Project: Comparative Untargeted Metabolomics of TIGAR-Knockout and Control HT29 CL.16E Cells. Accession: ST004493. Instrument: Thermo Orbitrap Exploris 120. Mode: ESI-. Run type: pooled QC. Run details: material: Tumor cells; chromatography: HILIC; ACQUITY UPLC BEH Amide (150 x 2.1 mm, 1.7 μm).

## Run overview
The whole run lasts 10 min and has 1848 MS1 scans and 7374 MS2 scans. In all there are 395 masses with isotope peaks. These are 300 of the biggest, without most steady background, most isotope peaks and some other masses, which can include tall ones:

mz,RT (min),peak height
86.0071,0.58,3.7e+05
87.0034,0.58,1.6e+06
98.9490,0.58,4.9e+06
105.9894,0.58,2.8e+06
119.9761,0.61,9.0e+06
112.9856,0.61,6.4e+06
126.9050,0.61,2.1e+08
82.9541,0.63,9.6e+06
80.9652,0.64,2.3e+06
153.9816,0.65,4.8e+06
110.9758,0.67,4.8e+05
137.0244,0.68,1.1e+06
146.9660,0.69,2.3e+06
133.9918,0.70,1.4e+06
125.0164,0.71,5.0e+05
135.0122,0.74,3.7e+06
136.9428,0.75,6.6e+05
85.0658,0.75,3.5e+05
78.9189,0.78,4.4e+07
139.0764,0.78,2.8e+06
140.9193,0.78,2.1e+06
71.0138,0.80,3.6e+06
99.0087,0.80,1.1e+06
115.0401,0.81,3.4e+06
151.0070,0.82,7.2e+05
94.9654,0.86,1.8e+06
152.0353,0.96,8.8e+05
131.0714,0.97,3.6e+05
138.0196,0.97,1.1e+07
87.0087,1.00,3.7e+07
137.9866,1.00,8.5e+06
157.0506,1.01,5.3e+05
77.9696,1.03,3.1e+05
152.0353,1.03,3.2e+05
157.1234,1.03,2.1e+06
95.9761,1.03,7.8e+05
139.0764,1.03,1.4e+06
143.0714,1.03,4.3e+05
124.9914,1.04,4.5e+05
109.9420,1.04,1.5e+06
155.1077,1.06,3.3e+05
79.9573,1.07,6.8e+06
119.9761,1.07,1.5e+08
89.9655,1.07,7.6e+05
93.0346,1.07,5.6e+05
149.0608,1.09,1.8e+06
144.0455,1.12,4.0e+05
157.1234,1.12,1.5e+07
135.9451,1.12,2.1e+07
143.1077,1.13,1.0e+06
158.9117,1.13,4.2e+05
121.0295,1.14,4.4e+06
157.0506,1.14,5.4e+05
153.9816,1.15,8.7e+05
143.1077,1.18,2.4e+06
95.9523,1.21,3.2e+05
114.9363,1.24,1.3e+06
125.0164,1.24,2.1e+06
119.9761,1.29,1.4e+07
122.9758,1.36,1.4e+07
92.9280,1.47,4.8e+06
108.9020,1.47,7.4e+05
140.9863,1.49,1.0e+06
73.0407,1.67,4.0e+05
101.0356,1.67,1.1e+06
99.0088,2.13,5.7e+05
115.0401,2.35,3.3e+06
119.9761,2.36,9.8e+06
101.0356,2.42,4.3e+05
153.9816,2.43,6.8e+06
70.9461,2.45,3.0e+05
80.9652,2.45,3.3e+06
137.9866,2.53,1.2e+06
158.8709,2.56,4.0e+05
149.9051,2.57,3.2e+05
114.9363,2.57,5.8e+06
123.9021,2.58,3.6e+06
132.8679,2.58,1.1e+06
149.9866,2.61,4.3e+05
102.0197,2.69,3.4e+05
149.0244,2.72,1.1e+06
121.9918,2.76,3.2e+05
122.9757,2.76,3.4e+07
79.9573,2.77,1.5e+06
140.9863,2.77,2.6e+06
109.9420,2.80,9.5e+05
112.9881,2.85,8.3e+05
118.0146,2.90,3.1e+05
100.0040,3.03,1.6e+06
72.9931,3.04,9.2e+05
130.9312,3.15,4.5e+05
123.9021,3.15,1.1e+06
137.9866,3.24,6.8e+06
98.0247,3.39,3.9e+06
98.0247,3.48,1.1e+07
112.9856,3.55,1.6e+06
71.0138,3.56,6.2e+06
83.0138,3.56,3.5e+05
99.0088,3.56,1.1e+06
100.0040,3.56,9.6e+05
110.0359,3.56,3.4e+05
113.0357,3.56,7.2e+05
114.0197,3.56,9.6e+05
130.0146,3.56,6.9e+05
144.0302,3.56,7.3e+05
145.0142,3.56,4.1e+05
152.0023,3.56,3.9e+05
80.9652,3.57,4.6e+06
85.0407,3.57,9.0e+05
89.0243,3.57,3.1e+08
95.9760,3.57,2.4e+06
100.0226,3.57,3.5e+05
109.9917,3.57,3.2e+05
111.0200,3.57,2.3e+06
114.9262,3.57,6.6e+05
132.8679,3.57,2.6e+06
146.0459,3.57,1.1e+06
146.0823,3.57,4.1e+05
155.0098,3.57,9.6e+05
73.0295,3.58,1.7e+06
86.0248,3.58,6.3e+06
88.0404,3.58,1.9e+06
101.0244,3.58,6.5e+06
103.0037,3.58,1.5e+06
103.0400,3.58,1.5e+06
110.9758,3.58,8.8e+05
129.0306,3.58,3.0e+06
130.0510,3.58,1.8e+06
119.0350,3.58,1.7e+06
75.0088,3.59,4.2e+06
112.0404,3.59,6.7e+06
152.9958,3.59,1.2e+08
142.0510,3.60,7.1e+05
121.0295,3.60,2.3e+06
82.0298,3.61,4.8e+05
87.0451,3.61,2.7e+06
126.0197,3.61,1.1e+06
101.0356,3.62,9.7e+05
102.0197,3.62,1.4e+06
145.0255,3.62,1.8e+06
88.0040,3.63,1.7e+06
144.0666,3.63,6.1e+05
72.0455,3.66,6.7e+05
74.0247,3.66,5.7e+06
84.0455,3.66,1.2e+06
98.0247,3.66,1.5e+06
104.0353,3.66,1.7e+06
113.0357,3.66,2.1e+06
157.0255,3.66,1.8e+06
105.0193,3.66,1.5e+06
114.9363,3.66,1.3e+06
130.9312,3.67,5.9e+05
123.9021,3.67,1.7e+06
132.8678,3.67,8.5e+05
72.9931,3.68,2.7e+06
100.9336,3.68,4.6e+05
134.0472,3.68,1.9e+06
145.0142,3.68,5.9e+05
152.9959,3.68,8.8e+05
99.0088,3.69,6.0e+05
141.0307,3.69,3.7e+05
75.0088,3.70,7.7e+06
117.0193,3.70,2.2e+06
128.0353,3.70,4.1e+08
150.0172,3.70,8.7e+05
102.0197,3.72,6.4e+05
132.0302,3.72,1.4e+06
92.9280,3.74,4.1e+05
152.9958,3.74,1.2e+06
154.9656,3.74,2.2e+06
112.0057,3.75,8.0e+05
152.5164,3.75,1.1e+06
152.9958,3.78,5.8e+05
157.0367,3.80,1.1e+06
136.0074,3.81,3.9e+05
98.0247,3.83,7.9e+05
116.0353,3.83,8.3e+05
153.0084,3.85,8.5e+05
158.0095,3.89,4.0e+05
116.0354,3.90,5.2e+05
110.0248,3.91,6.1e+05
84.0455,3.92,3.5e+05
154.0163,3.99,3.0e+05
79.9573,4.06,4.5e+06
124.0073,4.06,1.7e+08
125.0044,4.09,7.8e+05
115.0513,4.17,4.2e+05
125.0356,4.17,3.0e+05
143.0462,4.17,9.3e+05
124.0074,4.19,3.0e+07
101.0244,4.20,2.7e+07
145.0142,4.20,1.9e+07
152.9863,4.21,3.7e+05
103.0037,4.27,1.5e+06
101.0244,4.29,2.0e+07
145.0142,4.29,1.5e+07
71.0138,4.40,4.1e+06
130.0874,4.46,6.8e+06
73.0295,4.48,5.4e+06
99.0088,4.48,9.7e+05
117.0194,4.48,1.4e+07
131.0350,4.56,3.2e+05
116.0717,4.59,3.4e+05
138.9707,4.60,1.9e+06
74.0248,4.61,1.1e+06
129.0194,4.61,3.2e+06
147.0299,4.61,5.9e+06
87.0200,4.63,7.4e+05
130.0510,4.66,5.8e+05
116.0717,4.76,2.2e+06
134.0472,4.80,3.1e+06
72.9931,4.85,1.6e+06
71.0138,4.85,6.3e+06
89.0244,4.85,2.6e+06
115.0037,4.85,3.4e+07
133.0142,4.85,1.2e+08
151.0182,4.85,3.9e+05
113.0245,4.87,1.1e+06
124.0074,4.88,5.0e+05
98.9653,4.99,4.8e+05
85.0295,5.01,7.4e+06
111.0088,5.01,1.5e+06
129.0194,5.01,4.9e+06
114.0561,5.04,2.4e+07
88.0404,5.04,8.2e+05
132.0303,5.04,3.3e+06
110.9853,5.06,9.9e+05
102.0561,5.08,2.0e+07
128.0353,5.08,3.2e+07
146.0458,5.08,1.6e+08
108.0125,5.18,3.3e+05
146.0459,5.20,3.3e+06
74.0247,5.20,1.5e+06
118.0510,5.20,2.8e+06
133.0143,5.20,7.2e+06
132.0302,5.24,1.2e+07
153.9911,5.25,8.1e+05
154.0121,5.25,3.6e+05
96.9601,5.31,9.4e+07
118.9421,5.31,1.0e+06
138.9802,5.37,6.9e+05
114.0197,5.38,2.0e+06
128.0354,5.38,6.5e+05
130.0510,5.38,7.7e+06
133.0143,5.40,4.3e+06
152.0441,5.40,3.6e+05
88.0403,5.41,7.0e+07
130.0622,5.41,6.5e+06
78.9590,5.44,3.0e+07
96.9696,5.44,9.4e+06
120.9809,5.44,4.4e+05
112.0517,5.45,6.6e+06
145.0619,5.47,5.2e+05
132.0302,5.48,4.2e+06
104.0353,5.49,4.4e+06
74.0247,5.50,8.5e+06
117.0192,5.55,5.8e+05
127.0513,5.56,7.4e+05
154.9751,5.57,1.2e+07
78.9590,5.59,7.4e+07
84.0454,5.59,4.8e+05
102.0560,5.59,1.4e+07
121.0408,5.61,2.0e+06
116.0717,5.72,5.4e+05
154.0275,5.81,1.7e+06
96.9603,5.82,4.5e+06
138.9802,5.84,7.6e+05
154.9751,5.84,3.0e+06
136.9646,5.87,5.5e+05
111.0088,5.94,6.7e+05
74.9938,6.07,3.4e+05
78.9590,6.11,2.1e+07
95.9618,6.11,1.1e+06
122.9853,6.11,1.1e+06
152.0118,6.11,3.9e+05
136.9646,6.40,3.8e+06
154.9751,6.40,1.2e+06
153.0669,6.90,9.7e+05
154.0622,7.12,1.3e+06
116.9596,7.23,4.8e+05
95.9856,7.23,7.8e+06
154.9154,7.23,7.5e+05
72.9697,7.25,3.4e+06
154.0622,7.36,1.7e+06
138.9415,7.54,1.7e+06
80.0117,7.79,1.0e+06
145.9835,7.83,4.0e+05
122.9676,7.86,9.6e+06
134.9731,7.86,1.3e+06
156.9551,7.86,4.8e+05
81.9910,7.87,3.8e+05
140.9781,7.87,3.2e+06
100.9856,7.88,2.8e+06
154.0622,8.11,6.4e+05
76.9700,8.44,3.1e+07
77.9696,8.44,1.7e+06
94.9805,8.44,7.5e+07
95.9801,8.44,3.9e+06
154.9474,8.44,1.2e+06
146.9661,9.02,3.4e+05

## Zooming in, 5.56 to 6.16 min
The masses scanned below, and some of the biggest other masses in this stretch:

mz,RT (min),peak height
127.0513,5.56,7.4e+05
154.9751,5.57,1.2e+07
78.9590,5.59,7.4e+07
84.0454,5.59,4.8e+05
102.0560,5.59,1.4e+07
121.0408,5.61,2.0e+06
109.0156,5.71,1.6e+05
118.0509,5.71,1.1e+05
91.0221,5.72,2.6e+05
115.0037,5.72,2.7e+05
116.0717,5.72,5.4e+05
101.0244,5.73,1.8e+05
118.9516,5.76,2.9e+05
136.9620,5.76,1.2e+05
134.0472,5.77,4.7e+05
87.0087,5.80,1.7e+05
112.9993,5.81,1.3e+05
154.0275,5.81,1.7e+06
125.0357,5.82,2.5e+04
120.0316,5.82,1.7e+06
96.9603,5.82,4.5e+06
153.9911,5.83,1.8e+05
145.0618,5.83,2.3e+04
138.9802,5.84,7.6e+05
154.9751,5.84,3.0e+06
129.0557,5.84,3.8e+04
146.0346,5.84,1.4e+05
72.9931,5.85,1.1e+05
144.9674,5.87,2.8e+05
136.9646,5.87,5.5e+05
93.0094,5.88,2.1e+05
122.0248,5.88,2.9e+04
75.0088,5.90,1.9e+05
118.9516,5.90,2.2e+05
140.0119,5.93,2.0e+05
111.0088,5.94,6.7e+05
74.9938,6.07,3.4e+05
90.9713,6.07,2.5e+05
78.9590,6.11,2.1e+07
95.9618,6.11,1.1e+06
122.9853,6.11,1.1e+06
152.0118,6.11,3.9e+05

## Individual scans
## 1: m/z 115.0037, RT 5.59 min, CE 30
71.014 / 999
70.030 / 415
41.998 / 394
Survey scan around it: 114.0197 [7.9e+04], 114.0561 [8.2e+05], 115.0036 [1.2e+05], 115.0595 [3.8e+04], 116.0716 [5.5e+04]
The ion is C4H3O4-. Estimated probability 1.00.
Peak assignments:
71.014 C3H3O2- loss of CO2

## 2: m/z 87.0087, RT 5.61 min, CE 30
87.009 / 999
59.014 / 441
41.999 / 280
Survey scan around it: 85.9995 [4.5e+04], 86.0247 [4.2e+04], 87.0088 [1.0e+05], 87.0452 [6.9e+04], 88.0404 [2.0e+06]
The ion is C3H3O3-. May be an in-source fragment. Estimated probability 0.94.
Peak assignments:
59.014 C2H3O2- loss of CO
87.009 C3H3O3- precursor

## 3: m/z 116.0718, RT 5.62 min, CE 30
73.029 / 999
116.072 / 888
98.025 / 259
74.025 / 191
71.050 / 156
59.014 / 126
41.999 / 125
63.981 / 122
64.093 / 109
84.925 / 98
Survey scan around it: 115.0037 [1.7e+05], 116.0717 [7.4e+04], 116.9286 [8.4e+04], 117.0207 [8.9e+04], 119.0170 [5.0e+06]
Likely formula C5H11NO2 ([M-H]-, ion C5H10NO2-). Estimated probability 0.92.
Peak assignments:
41.999 CNO- loss of C4H10O
59.014 C2H3O2- loss of C3H7N
71.050 C4H7O- loss of CH3NO
73.029 C3H5O2- loss of C2H5N
74.025 C2H4NO2- loss of C3H6
116.072 C5H10NO2- precursor

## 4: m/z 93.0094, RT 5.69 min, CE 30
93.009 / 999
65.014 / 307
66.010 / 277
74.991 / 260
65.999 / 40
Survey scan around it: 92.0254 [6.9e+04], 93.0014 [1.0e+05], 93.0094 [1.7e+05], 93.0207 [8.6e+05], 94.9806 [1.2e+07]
Likely formula C4H2N2O ([M-H]-, ion C4HN2O-). The spectrum may be mixed.

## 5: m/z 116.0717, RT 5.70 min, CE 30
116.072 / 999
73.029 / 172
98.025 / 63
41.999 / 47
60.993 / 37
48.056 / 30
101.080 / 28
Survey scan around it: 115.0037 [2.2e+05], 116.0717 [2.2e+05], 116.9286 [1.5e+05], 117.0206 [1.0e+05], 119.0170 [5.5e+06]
Likely formula C5H11NO2 ([M-H]-, ion C5H10NO2-). Estimated probability 0.95.
Peak assignments:
41.999 CNO- loss of C4H10O
73.029 C3H5O2- loss of C2H5N
116.072 C5H10NO2- precursor

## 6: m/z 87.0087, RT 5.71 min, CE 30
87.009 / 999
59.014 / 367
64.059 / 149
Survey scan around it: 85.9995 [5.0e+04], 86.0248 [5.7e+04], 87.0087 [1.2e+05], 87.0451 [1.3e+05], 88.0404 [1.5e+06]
The ion is C3H3O3-. May be an in-source fragment. Estimated probability 0.94.
Peak assignments:
59.014 C2H3O2- loss of CO
87.009 C3H3O3- precursor

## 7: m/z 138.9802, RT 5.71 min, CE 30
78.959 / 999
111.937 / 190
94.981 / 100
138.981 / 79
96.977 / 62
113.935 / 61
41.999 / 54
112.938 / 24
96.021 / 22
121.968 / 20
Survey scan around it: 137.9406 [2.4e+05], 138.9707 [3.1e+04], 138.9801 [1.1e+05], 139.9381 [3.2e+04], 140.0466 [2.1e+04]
The ion is C2H4O5P-. Estimated probability 1.00.
Peak assignments:
78.959 O3P- loss of C2H4O2
138.981 C2H4O5P- precursor

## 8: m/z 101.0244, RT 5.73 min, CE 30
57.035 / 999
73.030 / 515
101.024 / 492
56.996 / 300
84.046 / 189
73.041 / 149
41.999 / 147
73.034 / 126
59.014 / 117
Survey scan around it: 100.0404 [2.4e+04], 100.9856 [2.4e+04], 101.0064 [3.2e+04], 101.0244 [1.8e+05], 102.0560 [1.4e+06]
The ion is C4H5O3-. May be an in-source fragment. Estimated probability 0.94.
Peak assignments:
57.035 C3H5O- loss of CO2
59.014 C2H3O2- loss of C2H2O
73.030 C3H5O2- loss of CO
101.024 C4H5O3- precursor

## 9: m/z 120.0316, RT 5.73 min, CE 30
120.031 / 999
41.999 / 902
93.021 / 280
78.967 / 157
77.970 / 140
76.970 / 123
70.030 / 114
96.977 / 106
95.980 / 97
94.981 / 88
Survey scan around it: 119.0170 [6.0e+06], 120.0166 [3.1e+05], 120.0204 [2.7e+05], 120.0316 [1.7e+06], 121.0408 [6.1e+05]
The ion is C4H2N5-.

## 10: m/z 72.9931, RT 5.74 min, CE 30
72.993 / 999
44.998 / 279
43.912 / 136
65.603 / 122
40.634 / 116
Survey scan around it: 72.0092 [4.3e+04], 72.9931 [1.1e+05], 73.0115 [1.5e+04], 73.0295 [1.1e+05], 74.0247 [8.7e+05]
The ion is C2HO3-. Another ion of the same compound would help confirm this. The spectrum may be mixed.

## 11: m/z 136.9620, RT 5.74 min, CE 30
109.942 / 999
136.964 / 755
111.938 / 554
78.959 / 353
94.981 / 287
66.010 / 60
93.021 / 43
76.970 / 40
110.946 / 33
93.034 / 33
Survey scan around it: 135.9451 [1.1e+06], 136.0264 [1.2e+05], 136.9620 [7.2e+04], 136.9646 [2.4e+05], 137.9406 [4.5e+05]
Reads as inorganic or metal-containing ion. Estimated probability 0.65. The spectrum may be mixed.

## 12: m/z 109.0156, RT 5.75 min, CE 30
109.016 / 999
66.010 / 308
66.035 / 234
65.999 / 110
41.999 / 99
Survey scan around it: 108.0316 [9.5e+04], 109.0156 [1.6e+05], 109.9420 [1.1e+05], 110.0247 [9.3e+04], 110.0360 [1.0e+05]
The ion is C3HN4O-. Estimated probability 0.99.
Peak assignments:
41.999 CNO- loss of C2HN3
109.016 C3HN4O- precursor

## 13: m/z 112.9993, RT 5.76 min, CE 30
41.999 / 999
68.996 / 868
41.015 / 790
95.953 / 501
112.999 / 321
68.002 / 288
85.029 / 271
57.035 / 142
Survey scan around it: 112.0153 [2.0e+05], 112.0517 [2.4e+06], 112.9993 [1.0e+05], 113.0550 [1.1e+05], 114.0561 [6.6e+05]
Likely formula C3H2N2O3 ([M-H]-, ion C3HN2O3-). Estimated probability 0.97.
Candidates for C3H2N2O3 [M-H]-, with the chance of each:
Parabanic acid, O=C1NC(=O)C(=O)N1: 20%
5-imino-1,3-oxazolidine-2,4-dione, N=C1OC(=O)NC1=O: 5%
not listed: 75%
Peak assignments:
41.999 CNO- loss of C2HNO2
68.002 C2N2O-•
112.999 C3HN2O3- precursor

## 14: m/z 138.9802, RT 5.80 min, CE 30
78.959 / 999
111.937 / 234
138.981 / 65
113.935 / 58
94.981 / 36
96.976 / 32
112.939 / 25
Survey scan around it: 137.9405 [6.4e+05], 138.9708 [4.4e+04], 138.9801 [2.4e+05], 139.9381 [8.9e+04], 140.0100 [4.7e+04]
The ion is C2H4O5P-. Estimated probability 1.00.
Peak assignments:
78.959 O3P- loss of C2H4O2
138.981 C2H4O5P- precursor

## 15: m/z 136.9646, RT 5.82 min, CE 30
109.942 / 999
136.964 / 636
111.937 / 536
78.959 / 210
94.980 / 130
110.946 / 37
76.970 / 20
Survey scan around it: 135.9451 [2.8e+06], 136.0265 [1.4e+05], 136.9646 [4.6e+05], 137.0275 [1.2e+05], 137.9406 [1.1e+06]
Reads as inorganic or metal-containing ion. Estimated probability 0.80.

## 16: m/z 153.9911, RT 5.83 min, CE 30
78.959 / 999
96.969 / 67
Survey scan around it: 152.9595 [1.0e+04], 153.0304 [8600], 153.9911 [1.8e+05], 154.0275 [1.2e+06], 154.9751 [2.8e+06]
Likely formula C2H6NO5P ([M-H]-, ion C2H5NO5P-). Estimated probability 0.98.
Candidates for C2H6NO5P [M-H]-, with the chance of each:
Phosphonoacetohydroxamic acid, O=C(CP(=O)(O)O)NO: 25%
phosphono 2-hydroxyethanimidate, N=C(CO)OP(=O)(O)O: 6%
(2-amino-2-oxoethyl) dihydrogen phosphate, NC(=O)COP(=O)(O)O: 6%
not listed: 63%
Peak assignments:
78.959 O3P- loss of C2H5NO2
96.969 H2O4P- loss of C2H3NO

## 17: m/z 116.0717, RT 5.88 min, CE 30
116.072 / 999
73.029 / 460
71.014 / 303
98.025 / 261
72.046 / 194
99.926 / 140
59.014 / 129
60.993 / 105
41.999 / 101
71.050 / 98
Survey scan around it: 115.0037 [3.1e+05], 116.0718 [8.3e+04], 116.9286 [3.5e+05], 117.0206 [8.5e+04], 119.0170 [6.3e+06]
Likely formula C5H11NO2 ([M-H]-, ion C5H10NO2-). Estimated probability 0.94.
Peak assignments:
41.999 CNO- loss of C4H10O
59.014 C2H3O2- loss of C3H7N
71.014 C3H3O2- loss of C2H7N
71.050 C4H7O- loss of CH3NO
72.046 C3H6NO- loss of C2H4O
73.029 C3H5O2- loss of C2H5N
116.072 C5H10NO2- precursor

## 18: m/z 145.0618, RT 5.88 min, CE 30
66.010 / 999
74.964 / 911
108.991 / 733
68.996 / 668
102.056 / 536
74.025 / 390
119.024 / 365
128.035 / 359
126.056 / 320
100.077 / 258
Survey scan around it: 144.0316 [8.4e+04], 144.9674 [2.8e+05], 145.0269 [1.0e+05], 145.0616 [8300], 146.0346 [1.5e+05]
Likely formula C5H10N2O3 ([M-H]-, ion C5H9N2O3-). The spectrum may be mixed.

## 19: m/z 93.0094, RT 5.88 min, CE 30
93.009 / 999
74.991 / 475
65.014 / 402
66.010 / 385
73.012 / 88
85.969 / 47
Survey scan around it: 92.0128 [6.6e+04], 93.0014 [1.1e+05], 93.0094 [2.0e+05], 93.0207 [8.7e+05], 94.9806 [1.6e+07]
Likely formula C4H2N2O ([M-H]-, ion C4HN2O-). The spectrum may be mixed.

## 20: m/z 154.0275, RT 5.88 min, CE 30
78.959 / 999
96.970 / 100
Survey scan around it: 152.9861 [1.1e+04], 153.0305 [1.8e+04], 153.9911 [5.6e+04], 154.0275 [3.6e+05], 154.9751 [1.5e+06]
Likely formula C3H10NO4P ([M-H]-, ion C3H9NO4P-). Estimated probability 0.85.
Peak assignments:
78.959 O3P- loss of C3H9NO
96.970 H2O4P- loss of C3H7N

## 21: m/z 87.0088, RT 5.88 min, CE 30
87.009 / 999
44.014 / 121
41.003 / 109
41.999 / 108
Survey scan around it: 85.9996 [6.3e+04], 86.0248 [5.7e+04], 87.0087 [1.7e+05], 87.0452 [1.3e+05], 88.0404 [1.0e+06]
The ion is C3H3O3-.

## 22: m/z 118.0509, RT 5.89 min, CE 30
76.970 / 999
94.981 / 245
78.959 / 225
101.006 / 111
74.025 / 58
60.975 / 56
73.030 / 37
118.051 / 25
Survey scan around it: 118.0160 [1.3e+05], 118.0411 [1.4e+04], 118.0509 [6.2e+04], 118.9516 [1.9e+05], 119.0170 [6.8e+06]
Best ion formula, uncertain: C4H8NO3-. Some main peaks are unassigned, so the spectrum may be mixed. The spectrum may be mixed.

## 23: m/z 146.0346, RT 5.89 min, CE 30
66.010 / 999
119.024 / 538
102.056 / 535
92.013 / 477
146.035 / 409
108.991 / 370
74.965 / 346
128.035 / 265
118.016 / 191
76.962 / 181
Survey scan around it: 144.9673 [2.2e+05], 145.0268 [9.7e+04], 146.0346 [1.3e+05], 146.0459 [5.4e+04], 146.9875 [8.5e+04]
Losses from the precursor: HCN to 119.024. No formula scored well. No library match.

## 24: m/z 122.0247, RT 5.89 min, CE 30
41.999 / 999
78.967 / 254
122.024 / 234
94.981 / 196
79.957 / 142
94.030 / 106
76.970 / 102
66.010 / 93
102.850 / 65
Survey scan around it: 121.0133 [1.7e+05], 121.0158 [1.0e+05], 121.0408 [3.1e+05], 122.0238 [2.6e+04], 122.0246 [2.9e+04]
Likely formula C6H5NO2 ([M-H]-, ion C6H4NO2-). Estimated probability 0.97.
Candidates for C6H5NO2 [M-H]-, with the chance of each:
nicotinic acid, O=C(O)c1cccnc1: 15%
Isonicotinic acid, O=C(O)c1ccncc1: 12%
Picolinic acid, O=C(O)c1ccccn1: 5%
not listed: 68%
Peak assignments:
41.999 CNO- loss of C5H4O
94.030 C5H4NO- loss of CO
122.024 C6H4NO2- precursor

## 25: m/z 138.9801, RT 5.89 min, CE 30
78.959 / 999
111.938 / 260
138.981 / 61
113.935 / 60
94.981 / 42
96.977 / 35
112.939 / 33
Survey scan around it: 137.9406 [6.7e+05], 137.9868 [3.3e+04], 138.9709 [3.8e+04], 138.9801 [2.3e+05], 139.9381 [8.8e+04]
The ion is C2H4O5P-. Estimated probability 1.00.
Peak assignments:
78.959 O3P- loss of C2H4O2
138.981 C2H4O5P- precursor

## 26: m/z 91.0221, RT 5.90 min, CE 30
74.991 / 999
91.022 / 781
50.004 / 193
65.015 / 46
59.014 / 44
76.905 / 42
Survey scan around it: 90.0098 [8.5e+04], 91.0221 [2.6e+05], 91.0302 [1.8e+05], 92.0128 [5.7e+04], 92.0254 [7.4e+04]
No formula scored well. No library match.

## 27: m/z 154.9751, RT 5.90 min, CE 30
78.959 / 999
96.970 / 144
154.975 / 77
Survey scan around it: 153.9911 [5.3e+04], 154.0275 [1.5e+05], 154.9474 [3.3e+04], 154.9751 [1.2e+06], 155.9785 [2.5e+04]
Likely 2-Phosphoglycolic Acid, O=C(O)COP(=O)(O)O (C2H5O6P, [M-H]-). Estimated probability 0.82.
Candidates for C2H5O6P [M-H]-, with the chance of each:
2-Phosphoglycolic Acid, O=C(O)COP(=O)(O)O: 82%
not listed: 18%
Peak assignments:
78.959 O3P- metaphosphate
96.970 H2O4P- dihydrogen phosphate
154.975 C2H4O6P- precursor

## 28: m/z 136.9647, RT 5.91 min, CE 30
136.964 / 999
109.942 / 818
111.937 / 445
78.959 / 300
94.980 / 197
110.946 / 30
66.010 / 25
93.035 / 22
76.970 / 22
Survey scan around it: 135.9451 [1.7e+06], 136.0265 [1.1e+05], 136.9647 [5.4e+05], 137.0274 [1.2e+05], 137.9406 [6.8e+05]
Reads as inorganic or metal-containing ion. Estimated probability 0.80.

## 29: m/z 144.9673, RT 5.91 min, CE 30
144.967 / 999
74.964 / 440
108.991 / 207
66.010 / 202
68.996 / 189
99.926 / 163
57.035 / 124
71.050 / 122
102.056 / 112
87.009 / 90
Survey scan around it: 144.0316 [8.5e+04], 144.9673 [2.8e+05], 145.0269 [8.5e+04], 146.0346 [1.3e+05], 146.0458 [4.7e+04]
Likely 3-chloro-1,1,1-trifluoropropan-2-one, O=C(CCl)C(F)(F)F (C3H2ClF3O, [M-H]-).

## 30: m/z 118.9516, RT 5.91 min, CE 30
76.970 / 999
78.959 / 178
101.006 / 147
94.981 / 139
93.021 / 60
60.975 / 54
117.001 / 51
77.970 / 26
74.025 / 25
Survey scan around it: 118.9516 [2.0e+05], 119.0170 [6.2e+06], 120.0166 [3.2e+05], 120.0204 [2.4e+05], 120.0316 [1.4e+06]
Reads as inorganic or metal-containing ion. Estimated probability 0.80. The spectrum may be mixed.

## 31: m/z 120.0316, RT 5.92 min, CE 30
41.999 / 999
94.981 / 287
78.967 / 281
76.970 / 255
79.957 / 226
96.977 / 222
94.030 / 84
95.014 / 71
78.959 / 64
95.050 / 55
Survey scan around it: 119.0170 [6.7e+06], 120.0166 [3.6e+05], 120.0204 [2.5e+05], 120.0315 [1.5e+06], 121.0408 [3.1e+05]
The ion is C4H2N5-. A better scan would help confirm this. Some main peaks are unassigned, so the spectrum may be mixed.

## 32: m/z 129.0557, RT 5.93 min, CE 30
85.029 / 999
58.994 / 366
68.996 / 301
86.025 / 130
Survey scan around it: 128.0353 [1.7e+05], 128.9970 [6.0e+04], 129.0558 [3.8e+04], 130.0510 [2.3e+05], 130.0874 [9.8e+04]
The ion is C6H9O3-. Estimated probability 1.00.
Peak assignments:
85.029 C4H5O2- loss of C2H4O

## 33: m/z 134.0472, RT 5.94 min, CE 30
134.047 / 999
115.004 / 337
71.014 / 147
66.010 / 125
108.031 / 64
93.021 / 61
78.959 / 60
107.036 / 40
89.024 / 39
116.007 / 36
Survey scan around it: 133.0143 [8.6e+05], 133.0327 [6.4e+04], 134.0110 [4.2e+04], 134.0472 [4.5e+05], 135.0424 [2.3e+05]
The ion is C5H4N5-.

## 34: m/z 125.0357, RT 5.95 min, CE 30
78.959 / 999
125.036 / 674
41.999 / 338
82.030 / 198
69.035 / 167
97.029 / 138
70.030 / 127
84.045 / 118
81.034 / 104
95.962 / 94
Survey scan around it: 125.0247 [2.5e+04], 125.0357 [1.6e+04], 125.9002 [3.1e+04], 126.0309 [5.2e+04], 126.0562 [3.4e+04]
The ion is C5H5N2O2-. The spectrum may be mixed.

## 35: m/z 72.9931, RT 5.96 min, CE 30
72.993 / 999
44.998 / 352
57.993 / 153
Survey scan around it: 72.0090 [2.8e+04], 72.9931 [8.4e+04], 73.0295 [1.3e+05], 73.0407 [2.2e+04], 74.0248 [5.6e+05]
Likely formula C2H2O3 ([M-H]-, ion C2HO3-). Estimated probability 0.97. The spectrum may be mixed.
Candidates for C2H2O3 [M-H]-, with the chance of each:
glyoxylate, O=CC(=O)O: 19%
3-hydroxyoxiran-2-one, O=C1OC1O: 5%
2,4-dioxabicyclo[1.1.0]butan-1-ol, OC12OC1O2: 5%
dioxet-3-ol, Oc1coo1: 3%
not listed: 68%
Peak assignments:
44.998 CHO2- loss of CO
72.993 C2HO3- precursor

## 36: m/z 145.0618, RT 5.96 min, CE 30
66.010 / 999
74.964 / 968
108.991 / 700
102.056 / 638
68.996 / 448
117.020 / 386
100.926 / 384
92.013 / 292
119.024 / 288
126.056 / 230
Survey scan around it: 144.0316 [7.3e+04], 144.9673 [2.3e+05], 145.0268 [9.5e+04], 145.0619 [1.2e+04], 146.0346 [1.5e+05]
The ion is C5H9N2O3-. A better scan would help confirm this. The spectrum may be mixed.

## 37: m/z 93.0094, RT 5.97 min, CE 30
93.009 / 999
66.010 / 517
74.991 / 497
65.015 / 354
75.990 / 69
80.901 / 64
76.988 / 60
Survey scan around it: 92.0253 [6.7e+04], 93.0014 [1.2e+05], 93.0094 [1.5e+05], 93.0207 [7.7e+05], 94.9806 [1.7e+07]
Likely formula C4H2N2O ([M-H]-, ion C4HN2O-). The spectrum may be mixed.

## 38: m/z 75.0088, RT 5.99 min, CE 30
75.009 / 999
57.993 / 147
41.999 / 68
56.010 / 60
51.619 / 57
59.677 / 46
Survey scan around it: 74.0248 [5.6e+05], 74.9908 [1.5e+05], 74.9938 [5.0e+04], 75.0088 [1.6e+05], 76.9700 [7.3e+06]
Best ion formula, uncertain: C2H3O3-. The spectrum may be mixed.

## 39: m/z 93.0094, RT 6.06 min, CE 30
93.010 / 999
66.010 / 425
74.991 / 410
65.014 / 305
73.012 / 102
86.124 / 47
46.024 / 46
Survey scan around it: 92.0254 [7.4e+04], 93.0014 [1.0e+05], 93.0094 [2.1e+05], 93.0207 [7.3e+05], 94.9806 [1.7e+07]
Likely formula C4H2N2O ([M-H]-, ion C4HN2O-). The spectrum may be mixed.

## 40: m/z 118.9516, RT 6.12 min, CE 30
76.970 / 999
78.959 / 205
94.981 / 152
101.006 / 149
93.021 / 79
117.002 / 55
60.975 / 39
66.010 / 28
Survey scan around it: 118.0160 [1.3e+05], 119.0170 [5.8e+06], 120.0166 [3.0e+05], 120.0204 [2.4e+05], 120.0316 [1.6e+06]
Reads as inorganic or metal-containing ion. Estimated probability 0.80. The spectrum may be mixed.

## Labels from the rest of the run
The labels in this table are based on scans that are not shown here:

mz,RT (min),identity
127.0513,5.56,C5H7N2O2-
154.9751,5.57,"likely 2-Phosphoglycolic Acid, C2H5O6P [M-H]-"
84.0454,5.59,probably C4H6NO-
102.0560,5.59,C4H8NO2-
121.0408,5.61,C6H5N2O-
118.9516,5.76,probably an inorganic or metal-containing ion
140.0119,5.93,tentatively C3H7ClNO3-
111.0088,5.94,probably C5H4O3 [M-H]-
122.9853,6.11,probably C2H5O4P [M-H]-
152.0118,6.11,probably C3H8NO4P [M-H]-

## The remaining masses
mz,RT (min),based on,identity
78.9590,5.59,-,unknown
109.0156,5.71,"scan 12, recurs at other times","C3HN4O- (perhaps background, or a peak's tail)"
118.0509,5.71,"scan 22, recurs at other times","tentatively C4H8NO3- (the spectrum may be mixed) (perhaps background, or a peak's tail)"
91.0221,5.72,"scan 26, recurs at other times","unknown (perhaps background, or a peak's tail)"
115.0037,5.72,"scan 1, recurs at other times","C4H3O4- (perhaps background, or a peak's tail)"
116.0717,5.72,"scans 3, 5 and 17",probably C5H11NO2 [M-H]-
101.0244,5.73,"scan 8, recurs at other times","probably C4H5O3- (perhaps background, or a peak's tail)"
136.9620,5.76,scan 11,probably an inorganic or metal-containing ion
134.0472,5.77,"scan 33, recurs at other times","probably C5H4N5- (perhaps background, or a peak's tail)"
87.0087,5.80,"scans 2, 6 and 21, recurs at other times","probably C3H3O3- (perhaps background, or a peak's tail)"
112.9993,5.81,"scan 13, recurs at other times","probably C3H2N2O3 [M-H]- (perhaps background, or a peak's tail)"
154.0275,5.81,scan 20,probably C3H10NO4P [M-H]-
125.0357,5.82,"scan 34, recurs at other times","probably C5H5N2O2- (the spectrum may be mixed) (perhaps background, or a peak's tail)"
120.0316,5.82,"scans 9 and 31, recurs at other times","probably C4H2N5- (perhaps background, or a peak's tail)"
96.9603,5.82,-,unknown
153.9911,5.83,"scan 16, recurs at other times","probably C2H6NO5P [M-H]- (perhaps background, or a peak's tail)"
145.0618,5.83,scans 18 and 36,probably C5H10N2O3 [M-H]- (the spectrum may be mixed)
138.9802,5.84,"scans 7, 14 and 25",C2H4O5P-
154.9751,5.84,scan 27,"likely 2-Phosphoglycolic Acid, C2H5O6P [M-H]-"
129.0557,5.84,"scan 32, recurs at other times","C6H9O3- (perhaps background, or a peak's tail)"
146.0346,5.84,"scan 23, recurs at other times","unknown (perhaps background, or a peak's tail)"
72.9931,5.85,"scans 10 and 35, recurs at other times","probably C2H2O3 [M-H]- (the spectrum may be mixed) (perhaps background, or a peak's tail)"
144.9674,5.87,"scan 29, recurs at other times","likely 3-chloro-1,1,1-trifluoropropan-2-one, C3H2ClF3O [M-H]- (perhaps background, or a peak's tail)"
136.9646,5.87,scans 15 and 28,probably an inorganic or metal-containing ion
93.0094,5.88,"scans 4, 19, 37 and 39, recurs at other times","probably C4H2N2O [M-H]- (the spectrum may be mixed) (perhaps background, or a peak's tail)"
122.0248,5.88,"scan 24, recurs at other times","probably C6H5NO2 [M-H]- (perhaps background, or a peak's tail)"
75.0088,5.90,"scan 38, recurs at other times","tentatively C2H3O3- (the spectrum may be mixed) (perhaps background, or a peak's tail)"
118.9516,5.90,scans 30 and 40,probably an inorganic or metal-containing ion
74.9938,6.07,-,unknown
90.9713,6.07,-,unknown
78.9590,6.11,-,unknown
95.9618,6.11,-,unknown